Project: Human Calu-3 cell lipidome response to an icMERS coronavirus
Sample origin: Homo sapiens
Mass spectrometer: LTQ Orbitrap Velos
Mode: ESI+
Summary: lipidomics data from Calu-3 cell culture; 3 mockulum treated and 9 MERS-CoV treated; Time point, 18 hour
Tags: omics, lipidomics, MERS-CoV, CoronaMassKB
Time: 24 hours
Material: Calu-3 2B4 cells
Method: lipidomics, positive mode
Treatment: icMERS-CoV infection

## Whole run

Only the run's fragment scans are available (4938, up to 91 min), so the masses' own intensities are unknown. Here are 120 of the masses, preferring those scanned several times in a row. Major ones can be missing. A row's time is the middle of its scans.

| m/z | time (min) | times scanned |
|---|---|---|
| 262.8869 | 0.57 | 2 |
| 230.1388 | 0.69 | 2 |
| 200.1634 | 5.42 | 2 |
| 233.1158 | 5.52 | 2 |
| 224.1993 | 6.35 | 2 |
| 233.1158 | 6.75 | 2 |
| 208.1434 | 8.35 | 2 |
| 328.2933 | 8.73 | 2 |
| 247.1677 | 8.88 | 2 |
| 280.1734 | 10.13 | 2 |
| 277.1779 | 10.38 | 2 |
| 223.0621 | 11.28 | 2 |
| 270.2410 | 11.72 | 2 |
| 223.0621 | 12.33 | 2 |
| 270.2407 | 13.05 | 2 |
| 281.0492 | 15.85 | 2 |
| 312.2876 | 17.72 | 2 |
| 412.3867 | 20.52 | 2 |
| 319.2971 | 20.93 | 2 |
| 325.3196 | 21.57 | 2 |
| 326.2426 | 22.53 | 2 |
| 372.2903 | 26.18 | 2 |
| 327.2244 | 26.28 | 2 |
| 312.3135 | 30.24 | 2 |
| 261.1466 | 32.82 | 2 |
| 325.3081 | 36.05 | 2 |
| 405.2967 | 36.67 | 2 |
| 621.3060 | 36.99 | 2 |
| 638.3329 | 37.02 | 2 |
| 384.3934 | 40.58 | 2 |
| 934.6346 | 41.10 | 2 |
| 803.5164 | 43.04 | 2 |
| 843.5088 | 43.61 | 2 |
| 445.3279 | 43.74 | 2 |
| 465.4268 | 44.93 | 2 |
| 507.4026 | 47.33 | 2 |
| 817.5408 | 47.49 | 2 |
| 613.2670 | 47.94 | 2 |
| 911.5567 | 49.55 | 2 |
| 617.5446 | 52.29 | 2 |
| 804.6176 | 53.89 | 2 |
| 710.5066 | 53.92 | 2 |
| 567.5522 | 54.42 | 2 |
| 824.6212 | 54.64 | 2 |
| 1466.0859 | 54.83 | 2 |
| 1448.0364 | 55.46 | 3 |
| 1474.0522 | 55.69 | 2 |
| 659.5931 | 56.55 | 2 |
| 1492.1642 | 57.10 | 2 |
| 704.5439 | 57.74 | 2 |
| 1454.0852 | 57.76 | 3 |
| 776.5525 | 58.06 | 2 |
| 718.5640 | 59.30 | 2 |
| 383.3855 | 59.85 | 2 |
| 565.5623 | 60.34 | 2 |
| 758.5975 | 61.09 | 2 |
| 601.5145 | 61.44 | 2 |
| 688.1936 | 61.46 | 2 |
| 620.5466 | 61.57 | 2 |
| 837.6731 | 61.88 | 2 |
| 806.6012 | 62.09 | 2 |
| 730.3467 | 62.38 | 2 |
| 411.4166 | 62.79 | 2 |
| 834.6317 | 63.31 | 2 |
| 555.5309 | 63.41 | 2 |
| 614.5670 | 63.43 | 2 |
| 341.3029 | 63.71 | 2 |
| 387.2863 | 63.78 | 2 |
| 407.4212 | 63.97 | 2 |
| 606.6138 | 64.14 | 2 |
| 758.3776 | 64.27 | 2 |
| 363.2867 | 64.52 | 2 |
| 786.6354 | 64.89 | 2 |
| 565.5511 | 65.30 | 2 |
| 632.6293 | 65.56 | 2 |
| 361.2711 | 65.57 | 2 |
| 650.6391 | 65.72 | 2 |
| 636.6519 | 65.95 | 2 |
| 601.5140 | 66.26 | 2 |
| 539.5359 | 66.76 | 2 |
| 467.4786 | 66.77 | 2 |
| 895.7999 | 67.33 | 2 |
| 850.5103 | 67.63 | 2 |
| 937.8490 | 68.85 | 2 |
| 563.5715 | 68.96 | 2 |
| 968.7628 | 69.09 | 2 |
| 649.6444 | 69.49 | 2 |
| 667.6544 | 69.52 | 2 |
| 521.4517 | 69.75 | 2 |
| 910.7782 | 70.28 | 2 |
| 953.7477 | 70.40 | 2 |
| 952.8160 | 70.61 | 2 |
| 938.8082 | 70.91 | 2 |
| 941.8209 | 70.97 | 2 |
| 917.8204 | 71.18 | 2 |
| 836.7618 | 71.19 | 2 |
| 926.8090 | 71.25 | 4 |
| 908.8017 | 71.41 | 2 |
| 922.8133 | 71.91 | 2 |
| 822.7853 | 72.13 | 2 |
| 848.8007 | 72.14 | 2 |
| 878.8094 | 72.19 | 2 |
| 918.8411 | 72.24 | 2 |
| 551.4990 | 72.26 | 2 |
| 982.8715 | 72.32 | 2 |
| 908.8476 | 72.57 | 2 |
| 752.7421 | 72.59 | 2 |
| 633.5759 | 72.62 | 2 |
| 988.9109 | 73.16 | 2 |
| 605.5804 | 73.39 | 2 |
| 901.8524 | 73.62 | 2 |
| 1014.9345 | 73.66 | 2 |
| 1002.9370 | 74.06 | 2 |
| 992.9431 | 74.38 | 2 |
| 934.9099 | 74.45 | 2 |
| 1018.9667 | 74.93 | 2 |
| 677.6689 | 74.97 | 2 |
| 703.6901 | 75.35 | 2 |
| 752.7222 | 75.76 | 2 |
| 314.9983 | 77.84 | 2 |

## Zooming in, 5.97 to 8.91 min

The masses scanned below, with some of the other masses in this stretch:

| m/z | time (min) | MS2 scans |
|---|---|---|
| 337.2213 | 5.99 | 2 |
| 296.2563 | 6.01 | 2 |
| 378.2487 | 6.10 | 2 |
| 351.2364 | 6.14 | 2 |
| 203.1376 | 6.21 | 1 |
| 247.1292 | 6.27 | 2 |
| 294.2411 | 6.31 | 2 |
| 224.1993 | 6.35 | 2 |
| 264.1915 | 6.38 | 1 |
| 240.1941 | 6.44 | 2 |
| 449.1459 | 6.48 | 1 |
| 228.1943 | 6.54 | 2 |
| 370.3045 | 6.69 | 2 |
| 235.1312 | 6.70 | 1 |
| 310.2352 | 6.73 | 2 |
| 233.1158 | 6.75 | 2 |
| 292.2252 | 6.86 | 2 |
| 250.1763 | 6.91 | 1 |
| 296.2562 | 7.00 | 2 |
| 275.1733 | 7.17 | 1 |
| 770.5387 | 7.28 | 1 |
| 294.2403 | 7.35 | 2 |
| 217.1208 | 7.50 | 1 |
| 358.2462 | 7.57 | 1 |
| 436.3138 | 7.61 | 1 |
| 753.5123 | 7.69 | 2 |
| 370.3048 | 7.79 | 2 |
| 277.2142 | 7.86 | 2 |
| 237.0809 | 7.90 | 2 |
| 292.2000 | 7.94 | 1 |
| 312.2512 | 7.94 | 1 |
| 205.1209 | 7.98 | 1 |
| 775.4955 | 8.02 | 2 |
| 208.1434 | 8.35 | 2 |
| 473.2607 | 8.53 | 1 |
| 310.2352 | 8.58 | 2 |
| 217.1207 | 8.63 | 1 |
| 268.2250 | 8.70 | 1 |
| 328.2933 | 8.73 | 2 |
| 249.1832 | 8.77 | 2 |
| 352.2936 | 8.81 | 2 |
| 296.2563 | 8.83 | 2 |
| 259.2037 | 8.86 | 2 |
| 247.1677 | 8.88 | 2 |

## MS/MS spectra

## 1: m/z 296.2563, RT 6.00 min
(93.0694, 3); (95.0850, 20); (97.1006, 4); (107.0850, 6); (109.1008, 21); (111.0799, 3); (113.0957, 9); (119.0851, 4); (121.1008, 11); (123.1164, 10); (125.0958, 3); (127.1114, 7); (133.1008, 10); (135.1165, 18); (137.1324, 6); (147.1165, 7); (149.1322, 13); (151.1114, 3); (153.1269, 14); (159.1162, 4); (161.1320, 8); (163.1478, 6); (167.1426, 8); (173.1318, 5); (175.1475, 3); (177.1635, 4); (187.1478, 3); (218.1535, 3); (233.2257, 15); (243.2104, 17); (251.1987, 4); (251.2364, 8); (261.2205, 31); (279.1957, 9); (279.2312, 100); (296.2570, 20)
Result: Composition C18H34NO2+; not identified further.
Peaks: 296.2570 precursor; 279.2312 C18H31O2+ (NH3 lost); 261.2205 C18H29O+ (H2O + NH3 lost); 251.2364 C17H31O+ (CH3NO lost); 251.1987 C16H27O2+ (C2H7N lost); 243.2104 C18H27+ (2 H2O + NH3 lost); 233.2257 C17H29+ (CH5NO2 lost); 167.1426 C11H19O+; 163.1478 C12H19+; 161.1320 C12H17+; 153.1269 C10H17O+; 149.1322 C11H17+; 147.1165 C11H15+; 137.1324 C10H17+; 135.1165 C10H15+; 133.1008 C10H13+; 127.1114 C8H15O+; 123.1164 C9H15+; 121.1008 C9H13+; 113.0957 C7H13O+; 109.1008 C8H13+; 107.0850 C8H11+; 95.0850 C7H11+

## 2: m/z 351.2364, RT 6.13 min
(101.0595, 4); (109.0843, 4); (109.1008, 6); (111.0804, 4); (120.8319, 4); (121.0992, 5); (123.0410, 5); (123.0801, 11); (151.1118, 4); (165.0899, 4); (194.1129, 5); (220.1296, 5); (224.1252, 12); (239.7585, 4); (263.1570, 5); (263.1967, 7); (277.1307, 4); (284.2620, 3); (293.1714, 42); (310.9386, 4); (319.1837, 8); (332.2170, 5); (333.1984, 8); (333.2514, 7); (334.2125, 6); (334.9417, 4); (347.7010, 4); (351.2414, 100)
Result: Candidate ion formulas, none certain: C18H31N4O3+ 0.84. The first would be C18H30N4O3 as [M+H]+. If C18H31N4O3+: fragments: 334.2125 C18H28N3O3+, 165.0899 C10H13O2+, 151.1118 C10H15O+, 123.0801 C8H11O+, 111.0804 C7H11O+, 109.1008 C8H13+, 101.0595 C5H9O2+. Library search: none.

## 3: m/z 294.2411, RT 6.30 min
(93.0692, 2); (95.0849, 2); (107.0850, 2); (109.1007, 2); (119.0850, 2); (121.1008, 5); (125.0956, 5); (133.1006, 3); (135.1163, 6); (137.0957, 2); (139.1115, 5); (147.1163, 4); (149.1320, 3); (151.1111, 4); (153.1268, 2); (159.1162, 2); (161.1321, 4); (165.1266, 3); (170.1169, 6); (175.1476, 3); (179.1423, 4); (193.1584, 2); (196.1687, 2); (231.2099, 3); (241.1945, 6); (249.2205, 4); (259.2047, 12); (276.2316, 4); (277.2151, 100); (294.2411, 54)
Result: Composition C18H32NO2+; not identified further.
Peaks: 294.2411 precursor; 277.2151 C18H29O2+ (NH3 lost); 276.2316 C18H30NO+ (H2O lost); 259.2047 C18H27O+ (H2O + NH3 lost); 249.2205 C17H29O+ (CH3NO lost); 241.1945 C18H25+ (2 H2O + NH3 lost); 170.1169 C9H16NO2+; 139.1115 C9H15O+; 135.1163 C10H15+; 125.0956 C8H13O+; 121.1008 C9H13+

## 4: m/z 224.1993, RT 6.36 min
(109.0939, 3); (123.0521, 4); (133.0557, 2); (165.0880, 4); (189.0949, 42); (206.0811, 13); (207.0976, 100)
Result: Composition C14H26NO+; not identified further. A better scan would help confirm this. Some main peaks are unassigned, so the spectrum may be mixed.

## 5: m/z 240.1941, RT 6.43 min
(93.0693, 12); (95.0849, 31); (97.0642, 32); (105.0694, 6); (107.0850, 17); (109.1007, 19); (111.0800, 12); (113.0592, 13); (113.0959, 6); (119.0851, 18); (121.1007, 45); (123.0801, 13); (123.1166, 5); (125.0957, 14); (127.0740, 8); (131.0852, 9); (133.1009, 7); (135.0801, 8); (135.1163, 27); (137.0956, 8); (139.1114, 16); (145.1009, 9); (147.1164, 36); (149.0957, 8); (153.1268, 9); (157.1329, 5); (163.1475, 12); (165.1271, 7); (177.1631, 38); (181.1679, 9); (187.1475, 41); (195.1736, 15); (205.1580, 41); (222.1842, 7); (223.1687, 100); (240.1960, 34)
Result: Composition C14H26NO2+; not identified further.
Peaks: 240.1960 precursor; 223.1687 C14H23O2+ (NH3 lost); 222.1842 C14H24NO+ (H2O lost); 205.1580 C14H21O+ (H2O + NH3 lost); 195.1736 C13H23O+ (CH3NO lost); 187.1475 C14H19+ (2 H2O + NH3 lost); 177.1631 C13H21+ (CH5NO2 lost); 165.1271 C11H17O+ (C3H9NO lost); 163.1475 C12H19+ (C2H7NO2 lost); 153.1268 C10H17O+ (C4H9NO lost); 147.1164 C11H15+; 145.1009 C11H13+; 139.1114 C9H15O+; 137.0956 C9H13O+; 135.1163 C10H15+; 131.0852 C10H11+; 127.0740 C7H11O2+; 125.0957 C8H13O+; 123.1166 C9H15+; 123.0801 C8H11O+; 121.1007 C9H13+; 119.0851 C9H11+; 113.0959 C7H13O+; 113.0592 C6H9O2+; 111.0800 C7H11O+; 109.1007 C8H13+; 107.0850 C8H11+; 105.0694 C8H9+; 97.0642 C6H9O+; 95.0849 C7H11+; 93.0693 C7H9+

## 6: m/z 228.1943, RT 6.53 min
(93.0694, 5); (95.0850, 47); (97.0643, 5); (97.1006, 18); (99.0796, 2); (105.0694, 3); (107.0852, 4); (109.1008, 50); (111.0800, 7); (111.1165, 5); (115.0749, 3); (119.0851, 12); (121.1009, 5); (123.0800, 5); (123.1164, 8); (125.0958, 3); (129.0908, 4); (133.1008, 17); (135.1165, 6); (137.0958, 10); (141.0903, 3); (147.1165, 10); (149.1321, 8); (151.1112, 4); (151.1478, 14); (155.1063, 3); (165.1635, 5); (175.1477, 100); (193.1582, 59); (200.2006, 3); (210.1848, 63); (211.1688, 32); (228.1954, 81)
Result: Composition C13H26NO2+; not identified further.
Peaks: 228.1954 precursor; 211.1688 C13H23O2+ (NH3 lost); 210.1848 C13H24NO+ (H2O lost); 193.1582 C13H21O+ (H2O + NH3 lost); 175.1477 C13H19+ (2 H2O + NH3 lost); 165.1635 C12H21+ (CH5NO2 lost); 151.1478 C11H19+ (C2H7NO2 lost); 151.1112 C10H15O+; 149.1321 C11H17+; 147.1165 C11H15+; 135.1165 C10H15+; 133.1008 C10H13+; 129.0908 C7H13O2+ (C6H13N lost); 123.1164 C9H15+; 123.0800 C8H11O+; 121.1009 C9H13+; 119.0851 C9H11+; 111.1165 C8H15+; 111.0800 C7H11O+; 109.1008 C8H13+; 107.0852 C8H11+; 97.1006 C7H13+; 97.0643 C6H9O+; 95.0850 C7H11+; 93.0694 C7H9+

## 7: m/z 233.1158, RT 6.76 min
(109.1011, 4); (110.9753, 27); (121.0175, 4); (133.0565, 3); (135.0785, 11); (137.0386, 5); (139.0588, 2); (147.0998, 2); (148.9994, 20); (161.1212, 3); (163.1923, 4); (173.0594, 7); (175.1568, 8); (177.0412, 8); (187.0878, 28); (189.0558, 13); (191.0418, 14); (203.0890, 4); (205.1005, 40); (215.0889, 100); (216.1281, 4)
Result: Composition C14H17O3+; not identified further. A better scan would help confirm this. Some main peaks are unassigned, so the spectrum may be mixed.

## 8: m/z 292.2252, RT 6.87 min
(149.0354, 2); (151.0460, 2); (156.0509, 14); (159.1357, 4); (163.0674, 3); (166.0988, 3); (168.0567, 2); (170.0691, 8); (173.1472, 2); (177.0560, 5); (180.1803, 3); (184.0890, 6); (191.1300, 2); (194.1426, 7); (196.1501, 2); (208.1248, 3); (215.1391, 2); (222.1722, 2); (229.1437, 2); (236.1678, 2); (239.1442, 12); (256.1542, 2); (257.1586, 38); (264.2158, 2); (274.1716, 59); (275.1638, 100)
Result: Ion formula probably C18H30NO2+. Some main peaks are unassigned, so the spectrum may be mixed.

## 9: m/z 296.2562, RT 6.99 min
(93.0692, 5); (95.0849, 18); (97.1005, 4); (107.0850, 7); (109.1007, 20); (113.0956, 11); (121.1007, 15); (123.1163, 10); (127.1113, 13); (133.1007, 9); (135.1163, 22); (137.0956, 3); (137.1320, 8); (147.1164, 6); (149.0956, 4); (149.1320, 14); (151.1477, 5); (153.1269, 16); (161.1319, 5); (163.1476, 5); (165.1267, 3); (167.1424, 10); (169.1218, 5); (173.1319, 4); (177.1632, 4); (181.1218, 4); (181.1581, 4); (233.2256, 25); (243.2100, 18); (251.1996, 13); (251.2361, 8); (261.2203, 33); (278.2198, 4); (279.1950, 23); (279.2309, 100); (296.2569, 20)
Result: Composition C18H34NO2+; not identified further.
Peaks: 296.2569 precursor; 279.2309 C18H31O2+ (NH3 lost); 261.2203 C18H29O+ (H2O + NH3 lost); 251.2361 C17H31O+ (CH3NO lost); 251.1996 C16H27O2+ (C2H7N lost); 243.2100 C18H27+ (2 H2O + NH3 lost); 233.2256 C17H29+ (CH5NO2 lost); 169.1218 C10H17O2+; 167.1424 C11H19O+; 163.1476 C12H19+; 161.1319 C12H17+; 153.1269 C10H17O+; 151.1477 C11H19+; 149.1320 C11H17+; 147.1164 C11H15+; 137.1320 C10H17+; 135.1163 C10H15+; 133.1007 C10H13+; 127.1113 C8H15O+; 123.1163 C9H15+; 121.1007 C9H13+; 113.0956 C7H13O+; 109.1007 C8H13+; 107.0850 C8H11+; 95.0849 C7H11+; 93.0692 C7H9+

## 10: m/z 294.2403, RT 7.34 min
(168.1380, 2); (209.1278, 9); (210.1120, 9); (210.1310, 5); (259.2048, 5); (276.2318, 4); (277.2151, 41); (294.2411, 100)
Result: Composition C18H32NO2+; not identified further.
Peaks: 294.2411 precursor; 277.2151 C18H29O2+ (NH3 lost); 276.2318 C18H30NO+ (H2O lost); 259.2048 C18H27O+ (H2O + NH3 lost); 168.1380 C10H18NO+

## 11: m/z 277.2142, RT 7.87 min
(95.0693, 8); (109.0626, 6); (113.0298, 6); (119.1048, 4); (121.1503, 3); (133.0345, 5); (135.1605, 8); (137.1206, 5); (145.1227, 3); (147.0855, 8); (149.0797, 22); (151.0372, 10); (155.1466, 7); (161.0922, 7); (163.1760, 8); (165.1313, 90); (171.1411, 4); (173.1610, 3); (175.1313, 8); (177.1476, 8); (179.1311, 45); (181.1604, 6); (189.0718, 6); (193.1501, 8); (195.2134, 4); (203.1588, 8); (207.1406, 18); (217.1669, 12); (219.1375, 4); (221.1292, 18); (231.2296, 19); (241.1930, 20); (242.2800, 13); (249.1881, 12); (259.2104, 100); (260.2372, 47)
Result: Ion formula probably C18H29O2+. Some main peaks are unassigned, so the spectrum may be mixed.

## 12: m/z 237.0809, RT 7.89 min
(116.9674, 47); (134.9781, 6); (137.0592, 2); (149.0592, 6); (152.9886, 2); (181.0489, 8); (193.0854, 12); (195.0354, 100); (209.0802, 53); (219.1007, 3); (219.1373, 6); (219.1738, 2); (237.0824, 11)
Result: Likely inorganic or metal-containing ion.

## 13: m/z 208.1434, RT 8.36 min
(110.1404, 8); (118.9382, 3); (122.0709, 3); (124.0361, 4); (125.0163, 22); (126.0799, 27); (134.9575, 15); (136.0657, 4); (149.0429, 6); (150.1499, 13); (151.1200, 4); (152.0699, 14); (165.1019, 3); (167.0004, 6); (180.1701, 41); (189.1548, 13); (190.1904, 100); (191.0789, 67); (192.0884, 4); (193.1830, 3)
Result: Ion formula probably C11H18N3O+. A better scan would help confirm this. Some main peaks are unassigned, so the spectrum may be mixed.

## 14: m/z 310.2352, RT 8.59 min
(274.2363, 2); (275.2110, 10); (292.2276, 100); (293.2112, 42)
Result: Composition C18H32NO3+; not identified further. A better scan would help confirm this.

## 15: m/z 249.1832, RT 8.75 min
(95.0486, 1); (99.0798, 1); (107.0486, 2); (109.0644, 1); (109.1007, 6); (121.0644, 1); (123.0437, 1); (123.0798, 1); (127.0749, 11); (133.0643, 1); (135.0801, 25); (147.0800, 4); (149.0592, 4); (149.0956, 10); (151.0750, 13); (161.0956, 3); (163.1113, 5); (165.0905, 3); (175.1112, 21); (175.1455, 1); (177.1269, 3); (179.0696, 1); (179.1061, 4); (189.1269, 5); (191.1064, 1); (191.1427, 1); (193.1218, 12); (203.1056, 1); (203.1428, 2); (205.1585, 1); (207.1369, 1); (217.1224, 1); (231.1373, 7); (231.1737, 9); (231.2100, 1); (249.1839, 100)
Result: Composition C16H25O2+; not identified further.
Peaks: 249.1839 precursor; 231.1737 C16H23O+ (H2O lost); 203.1428 C14H19O+ (C2H6O lost); 193.1218 C12H17O2+ (C4H8 lost); 191.1427 C13H19O+ (C3H6O lost); 191.1064 C12H15O2+ (C4H10 lost); 189.1269 C13H17O+ (C3H8O lost); 179.1061 C11H15O2+ (C5H10 lost); 177.1269 C12H17O+ (C4H8O lost); 175.1112 C12H15O+ (C4H10O lost); 165.0905 C10H13O2+ (C6H12 lost); 163.1113 C11H15O+ (C5H10O lost); 161.0956 C11H13O+ (C5H12O lost); 151.0750 C9H11O2+ (C7H14 lost); 149.0956 C10H13O+; 149.0592 C9H9O2+; 147.0800 C10H11O+; 135.0801 C9H11O+; 133.0643 C9H9O+; 127.0749 C7H11O2+; 123.0798 C8H11O+; 109.1007 C8H13+; 109.0644 C7H9O+; 107.0486 C7H7O+

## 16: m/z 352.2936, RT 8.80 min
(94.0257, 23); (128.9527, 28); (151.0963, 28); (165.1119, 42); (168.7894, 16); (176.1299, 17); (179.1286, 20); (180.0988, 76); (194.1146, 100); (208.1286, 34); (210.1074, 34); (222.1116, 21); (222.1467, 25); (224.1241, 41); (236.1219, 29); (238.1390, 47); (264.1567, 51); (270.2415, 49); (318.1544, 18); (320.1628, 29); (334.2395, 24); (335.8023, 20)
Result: Ion formula probably C20H38N3O2+. A better scan would help confirm this.

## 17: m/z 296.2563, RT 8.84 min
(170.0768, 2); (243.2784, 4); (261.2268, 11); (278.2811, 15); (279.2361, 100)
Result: Composition C18H34NO2+; not identified further. A better scan would help confirm this. Some main peaks are unassigned, so the spectrum may be mixed.

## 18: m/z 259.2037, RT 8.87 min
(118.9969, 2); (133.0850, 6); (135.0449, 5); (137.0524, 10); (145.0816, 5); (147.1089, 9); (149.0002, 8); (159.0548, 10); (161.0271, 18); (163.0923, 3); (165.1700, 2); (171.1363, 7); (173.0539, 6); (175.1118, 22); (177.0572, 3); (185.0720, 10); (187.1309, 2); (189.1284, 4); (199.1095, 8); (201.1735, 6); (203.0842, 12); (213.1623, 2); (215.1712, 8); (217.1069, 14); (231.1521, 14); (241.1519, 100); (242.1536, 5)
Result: Composition C18H27O+; not identified further. A better scan would help confirm this. Some main peaks are unassigned, so the spectrum may be mixed.

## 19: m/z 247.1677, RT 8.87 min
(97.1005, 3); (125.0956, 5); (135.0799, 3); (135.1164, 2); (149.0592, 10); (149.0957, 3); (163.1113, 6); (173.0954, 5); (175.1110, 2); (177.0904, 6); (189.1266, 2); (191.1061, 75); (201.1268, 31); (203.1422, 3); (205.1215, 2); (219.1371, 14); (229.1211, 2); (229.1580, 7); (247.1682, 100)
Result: C16H23O2+; most likely C16H22O2 as [M+H]+. No structure assigned.
Peaks: 247.1682 precursor; 229.1580 C16H21O+ (H2O lost); 219.1371 C14H19O2+ (C2H4 lost); 203.1422 C14H19O+ (C2H4O lost); 201.1268 C14H17O+ (C2H6O lost); 191.1061 C12H15O2+ (C4H8 lost); 177.0904 C11H13O2+ (C5H10 lost); 173.0954 C12H13O+ (C4H10O lost); 163.1113 C11H15O+ (C5H8O lost); 149.0957 C10H13O+ (C6H10O lost); 149.0592 C9H9O2+ (C7H14 lost); 125.0956 C8H13O+

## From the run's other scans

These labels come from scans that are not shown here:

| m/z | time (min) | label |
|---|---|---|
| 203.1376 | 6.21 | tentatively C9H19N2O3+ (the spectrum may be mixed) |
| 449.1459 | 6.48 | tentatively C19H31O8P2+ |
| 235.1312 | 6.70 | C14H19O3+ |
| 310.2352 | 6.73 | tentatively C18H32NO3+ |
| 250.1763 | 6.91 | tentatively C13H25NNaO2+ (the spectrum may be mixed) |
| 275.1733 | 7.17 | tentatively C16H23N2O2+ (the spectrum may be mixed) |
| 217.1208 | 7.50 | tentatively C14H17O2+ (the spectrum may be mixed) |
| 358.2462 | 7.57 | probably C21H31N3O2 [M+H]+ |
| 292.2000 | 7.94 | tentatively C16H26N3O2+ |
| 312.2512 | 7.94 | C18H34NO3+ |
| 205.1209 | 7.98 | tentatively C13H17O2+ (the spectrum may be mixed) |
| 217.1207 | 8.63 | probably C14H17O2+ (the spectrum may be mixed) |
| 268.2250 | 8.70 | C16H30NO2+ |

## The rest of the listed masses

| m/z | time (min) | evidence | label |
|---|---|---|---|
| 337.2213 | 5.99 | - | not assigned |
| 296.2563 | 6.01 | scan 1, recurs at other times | C18H34NO2+ (perhaps background, or a peak's tail) |
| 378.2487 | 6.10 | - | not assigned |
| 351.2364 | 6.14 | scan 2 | not assigned |
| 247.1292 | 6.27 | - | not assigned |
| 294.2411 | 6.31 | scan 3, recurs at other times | C18H32NO2+ (perhaps background, or a peak's tail) |
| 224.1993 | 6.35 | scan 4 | probably C14H26NO+ (the spectrum may be mixed) |
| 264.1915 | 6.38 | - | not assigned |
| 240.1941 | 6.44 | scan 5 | C14H26NO2+ |
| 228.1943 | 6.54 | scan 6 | C13H26NO2+ |
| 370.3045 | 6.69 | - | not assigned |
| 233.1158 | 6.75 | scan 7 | probably C14H17O3+ (the spectrum may be mixed) |
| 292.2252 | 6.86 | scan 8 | tentatively C18H30NO2+ (the spectrum may be mixed) |
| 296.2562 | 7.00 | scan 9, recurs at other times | C18H34NO2+ (perhaps background, or a peak's tail) |
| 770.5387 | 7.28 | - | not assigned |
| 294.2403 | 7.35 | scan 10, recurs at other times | C18H32NO2+ (perhaps background, or a peak's tail) |
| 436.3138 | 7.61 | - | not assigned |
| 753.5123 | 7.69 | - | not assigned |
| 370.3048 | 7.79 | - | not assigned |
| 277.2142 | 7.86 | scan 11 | tentatively C18H29O2+ (the spectrum may be mixed) |
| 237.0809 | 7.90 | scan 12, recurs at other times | probably an inorganic or metal-containing ion (perhaps background, or a peak's tail) |
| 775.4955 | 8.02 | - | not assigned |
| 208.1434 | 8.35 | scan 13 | tentatively C11H18N3O+ (the spectrum may be mixed) |
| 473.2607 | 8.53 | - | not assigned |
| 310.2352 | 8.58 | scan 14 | probably C18H32NO3+ |
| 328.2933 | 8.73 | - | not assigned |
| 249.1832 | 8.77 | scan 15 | C16H25O2+ |
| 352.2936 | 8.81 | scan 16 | tentatively C20H38N3O2+ |
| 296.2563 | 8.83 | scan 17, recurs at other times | probably C18H34NO2+ (the spectrum may be mixed) (perhaps background, or a peak's tail) |
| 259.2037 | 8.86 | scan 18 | probably C18H27O+ (the spectrum may be mixed) |
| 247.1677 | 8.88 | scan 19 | probably C16H22O2 [M+H]+ |